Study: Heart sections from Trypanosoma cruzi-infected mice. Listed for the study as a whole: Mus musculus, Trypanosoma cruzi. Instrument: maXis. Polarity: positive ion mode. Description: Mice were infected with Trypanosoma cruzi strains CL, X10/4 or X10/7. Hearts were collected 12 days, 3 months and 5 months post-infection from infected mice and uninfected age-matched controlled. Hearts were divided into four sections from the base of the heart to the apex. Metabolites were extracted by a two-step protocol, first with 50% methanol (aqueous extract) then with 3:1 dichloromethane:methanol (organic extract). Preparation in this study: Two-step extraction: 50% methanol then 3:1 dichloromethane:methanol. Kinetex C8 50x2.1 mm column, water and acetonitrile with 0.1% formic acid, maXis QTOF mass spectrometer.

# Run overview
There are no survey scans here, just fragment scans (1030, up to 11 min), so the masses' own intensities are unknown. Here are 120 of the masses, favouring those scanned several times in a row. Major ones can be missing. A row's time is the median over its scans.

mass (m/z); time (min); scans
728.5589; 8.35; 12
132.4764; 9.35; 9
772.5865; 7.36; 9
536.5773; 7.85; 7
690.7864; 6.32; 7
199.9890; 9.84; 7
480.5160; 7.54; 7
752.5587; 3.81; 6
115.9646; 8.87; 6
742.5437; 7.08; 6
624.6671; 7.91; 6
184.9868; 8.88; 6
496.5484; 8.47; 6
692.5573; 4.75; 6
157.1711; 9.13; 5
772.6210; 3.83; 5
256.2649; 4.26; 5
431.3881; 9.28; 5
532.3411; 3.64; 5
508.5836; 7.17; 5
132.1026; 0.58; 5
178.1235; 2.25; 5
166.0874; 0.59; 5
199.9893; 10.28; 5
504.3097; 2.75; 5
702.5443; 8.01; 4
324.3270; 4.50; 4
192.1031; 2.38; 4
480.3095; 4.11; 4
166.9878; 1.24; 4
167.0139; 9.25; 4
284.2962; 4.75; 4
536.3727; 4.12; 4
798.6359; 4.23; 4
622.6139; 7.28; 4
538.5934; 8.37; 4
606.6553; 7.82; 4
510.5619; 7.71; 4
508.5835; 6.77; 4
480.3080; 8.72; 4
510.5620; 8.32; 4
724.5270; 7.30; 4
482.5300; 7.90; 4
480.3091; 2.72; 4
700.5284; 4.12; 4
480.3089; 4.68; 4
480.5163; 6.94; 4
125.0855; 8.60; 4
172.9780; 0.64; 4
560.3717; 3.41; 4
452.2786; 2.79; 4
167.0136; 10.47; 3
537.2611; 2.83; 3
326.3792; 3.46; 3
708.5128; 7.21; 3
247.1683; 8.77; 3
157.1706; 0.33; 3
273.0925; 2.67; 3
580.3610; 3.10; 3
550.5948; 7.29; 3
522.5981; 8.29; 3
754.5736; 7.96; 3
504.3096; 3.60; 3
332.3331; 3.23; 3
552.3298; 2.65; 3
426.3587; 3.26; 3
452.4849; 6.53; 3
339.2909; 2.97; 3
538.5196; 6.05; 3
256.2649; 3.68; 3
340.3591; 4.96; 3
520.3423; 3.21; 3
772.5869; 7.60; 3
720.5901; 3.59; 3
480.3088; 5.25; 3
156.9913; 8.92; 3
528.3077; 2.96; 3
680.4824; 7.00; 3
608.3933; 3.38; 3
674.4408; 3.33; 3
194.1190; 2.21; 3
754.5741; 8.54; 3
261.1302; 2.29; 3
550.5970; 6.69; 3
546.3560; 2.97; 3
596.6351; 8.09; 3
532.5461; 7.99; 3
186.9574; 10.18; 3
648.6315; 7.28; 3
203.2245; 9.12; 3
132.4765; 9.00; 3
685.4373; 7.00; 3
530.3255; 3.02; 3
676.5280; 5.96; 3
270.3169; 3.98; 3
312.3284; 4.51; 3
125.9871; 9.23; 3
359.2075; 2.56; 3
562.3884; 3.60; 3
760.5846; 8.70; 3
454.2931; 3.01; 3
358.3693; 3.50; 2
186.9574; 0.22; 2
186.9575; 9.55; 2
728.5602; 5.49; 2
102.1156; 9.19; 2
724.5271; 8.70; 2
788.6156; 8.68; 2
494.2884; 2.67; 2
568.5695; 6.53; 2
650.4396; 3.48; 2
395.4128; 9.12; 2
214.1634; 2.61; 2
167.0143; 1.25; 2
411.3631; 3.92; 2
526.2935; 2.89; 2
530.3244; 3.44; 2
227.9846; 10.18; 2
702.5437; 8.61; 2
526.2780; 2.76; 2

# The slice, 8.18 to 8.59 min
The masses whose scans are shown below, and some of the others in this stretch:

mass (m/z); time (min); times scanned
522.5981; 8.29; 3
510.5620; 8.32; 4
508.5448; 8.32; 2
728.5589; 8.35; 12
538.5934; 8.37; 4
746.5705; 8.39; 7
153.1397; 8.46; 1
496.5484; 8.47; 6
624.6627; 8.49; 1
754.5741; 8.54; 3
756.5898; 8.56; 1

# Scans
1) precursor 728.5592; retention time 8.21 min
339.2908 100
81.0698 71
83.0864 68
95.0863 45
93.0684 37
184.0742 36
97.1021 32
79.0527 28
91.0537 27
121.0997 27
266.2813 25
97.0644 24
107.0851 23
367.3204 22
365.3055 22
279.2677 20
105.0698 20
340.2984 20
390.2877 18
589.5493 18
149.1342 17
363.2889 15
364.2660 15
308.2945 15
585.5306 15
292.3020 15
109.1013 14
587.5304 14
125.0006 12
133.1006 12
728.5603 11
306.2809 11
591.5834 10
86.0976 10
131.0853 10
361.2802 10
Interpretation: Probably PE O-36:3, C41H78NO7P, as [M+H]+. Confidence 0.75.

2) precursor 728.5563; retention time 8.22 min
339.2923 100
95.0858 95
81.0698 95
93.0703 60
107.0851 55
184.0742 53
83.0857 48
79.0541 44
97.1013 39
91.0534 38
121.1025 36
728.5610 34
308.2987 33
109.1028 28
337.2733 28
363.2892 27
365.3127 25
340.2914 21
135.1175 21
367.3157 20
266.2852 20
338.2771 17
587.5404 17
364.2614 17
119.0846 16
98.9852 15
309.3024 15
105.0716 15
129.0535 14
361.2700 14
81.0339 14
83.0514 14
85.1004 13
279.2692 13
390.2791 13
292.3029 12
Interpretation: Neutral losses: C2H8NO4P to 587.5404. Ion formula probably C41H79NO7P+. Confidence 0.69.

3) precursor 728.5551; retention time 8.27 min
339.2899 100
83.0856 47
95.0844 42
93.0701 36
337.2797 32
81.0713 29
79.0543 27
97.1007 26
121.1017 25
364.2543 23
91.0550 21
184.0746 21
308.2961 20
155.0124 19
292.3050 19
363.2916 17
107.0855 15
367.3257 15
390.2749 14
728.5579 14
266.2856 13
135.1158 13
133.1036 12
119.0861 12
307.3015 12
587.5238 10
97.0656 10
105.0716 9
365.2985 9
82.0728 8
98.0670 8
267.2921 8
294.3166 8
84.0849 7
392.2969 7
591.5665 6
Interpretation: Probably PE O-36:3, C41H78NO7P, as [M+H]+. Confidence 0.75.

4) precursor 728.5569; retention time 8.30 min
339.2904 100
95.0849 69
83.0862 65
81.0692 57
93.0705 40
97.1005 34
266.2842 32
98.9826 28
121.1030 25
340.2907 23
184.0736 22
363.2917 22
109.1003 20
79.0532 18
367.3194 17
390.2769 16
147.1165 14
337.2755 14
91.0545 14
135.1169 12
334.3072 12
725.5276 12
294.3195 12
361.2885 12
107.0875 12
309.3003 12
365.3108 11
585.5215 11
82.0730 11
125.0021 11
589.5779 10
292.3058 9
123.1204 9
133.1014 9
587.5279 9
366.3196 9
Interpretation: C41H79NO7P+; most likely C41H78NO7P as [M+H]+. No structure assigned. Confidence 0.91.

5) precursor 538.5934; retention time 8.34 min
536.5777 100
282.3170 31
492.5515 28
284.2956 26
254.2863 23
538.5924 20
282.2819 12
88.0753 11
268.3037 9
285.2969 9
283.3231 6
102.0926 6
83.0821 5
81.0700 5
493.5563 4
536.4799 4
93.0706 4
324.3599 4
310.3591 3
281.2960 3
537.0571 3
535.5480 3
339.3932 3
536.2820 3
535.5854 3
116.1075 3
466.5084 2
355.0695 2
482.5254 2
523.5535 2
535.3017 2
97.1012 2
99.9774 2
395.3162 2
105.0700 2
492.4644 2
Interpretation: Neutral losses: C2H6O to 492.5515. Ion formula probably C36H76NO+. Confidence 0.59.

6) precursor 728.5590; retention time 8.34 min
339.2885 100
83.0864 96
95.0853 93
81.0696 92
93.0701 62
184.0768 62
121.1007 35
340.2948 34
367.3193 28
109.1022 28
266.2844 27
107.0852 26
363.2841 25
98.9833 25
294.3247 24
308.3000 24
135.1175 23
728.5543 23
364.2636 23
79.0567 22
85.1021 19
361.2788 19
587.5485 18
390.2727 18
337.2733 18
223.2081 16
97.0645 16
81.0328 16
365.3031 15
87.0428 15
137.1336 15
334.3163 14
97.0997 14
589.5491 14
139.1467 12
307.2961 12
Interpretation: C41H79NO7P+; most likely C41H78NO7P as [M+H]+. No structure assigned. Confidence 0.74. Likely class: Glycerophospholipids.

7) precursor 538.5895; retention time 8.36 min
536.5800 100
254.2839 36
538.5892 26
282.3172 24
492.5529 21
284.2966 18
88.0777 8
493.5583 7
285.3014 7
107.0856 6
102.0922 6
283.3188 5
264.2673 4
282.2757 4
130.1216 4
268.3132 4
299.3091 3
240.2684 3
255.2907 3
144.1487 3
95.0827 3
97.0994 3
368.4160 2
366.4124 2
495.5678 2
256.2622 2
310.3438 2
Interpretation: Ranked ion formulas (unconfirmed): C36H76NO+ 0.47.

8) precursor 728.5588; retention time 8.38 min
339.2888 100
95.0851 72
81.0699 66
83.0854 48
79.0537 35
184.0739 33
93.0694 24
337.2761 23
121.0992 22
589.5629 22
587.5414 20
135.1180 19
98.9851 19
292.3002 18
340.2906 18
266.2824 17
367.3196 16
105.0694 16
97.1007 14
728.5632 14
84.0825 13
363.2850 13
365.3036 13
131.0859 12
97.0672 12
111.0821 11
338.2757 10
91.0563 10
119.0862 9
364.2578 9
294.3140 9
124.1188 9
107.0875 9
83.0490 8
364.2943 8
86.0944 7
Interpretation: Neutral losses: C2H8NO4P to 587.5414. Ion formula probably C41H79NO7P+. Confidence 0.81. Likely class: Glycerophospholipids.

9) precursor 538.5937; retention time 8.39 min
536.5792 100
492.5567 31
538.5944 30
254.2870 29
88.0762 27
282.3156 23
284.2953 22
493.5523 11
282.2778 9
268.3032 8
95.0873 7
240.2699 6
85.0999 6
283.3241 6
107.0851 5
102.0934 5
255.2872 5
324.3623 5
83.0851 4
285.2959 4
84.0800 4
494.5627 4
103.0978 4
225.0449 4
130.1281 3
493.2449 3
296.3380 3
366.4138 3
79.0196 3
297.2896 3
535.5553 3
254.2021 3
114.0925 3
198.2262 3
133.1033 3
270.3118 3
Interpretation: By mass alone: 95.0873 C7H11+, 88.0762 C4H10NO+.

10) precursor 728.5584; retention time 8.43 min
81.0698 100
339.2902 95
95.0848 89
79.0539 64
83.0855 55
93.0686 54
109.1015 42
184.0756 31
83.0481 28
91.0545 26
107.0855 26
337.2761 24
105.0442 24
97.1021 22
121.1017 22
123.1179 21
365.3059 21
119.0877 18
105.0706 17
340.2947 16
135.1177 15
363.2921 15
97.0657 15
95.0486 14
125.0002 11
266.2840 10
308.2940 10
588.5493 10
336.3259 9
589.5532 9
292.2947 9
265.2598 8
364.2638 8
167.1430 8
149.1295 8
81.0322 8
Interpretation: C41H79NO7P+; most likely C41H78NO7P as [M+H]+. No structure assigned. Confidence 0.75.

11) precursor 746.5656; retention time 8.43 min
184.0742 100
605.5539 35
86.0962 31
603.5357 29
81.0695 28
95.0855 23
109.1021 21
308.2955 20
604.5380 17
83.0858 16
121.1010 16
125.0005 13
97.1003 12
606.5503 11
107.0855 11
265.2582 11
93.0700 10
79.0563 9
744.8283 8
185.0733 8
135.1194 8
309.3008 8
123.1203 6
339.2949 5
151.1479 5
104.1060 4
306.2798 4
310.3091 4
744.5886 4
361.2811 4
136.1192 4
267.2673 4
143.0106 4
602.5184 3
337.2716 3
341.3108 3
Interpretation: Ion formula probably C41H81NO8P+. Confidence 0.83.

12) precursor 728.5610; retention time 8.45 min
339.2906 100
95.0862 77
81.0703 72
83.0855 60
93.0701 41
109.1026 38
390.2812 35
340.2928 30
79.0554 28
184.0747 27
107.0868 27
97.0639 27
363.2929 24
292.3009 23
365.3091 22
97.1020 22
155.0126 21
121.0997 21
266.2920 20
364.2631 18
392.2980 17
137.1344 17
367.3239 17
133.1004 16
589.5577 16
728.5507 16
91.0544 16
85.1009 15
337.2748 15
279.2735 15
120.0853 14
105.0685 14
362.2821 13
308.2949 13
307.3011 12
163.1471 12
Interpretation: Ion formula probably C41H79NO7P+. Confidence 0.83. Likely class: Glycerophospholipids.

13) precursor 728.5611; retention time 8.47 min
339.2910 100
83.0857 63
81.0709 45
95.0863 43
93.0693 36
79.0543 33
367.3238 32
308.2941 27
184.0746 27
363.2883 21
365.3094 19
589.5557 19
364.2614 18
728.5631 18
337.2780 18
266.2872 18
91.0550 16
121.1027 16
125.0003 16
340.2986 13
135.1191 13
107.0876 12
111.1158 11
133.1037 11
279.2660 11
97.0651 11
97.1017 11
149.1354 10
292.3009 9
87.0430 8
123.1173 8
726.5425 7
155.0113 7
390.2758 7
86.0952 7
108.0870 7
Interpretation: C41H79NO7P+; most likely C41H78NO7P as [M+H]+. No structure assigned. Confidence 0.98.

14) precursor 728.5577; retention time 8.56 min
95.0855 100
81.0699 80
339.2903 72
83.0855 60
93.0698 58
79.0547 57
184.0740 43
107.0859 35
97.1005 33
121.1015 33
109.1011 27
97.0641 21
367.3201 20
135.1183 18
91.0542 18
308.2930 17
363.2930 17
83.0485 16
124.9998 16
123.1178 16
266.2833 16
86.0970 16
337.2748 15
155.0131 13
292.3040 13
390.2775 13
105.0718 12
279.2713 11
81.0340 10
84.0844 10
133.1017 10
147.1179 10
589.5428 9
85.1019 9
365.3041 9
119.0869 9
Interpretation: C41H79NO7P+; most likely C41H78NO7P as [M+H]+. No structure assigned. Confidence 0.91.

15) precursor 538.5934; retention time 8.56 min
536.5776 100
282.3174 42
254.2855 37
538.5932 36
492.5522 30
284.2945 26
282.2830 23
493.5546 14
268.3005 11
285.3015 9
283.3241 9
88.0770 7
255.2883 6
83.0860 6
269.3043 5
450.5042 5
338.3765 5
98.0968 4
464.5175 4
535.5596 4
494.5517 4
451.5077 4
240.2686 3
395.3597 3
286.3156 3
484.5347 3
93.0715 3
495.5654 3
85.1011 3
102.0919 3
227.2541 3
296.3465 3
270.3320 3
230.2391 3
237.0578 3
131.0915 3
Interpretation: Neutral losses: C2H6O to 492.5522. Ion formula probably C36H76NO+. Confidence 0.59.

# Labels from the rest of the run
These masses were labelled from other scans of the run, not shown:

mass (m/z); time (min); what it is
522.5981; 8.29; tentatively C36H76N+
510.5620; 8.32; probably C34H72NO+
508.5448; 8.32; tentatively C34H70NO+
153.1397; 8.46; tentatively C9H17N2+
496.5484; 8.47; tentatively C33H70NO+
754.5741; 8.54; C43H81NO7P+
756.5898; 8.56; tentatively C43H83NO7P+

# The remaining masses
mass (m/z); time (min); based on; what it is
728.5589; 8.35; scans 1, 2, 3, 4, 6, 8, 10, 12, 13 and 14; likely PE O-36:3, C41H78NO7P [M+H]+
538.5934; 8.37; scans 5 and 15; tentatively C36H76NO+
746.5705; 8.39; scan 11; tentatively C41H81NO8P+
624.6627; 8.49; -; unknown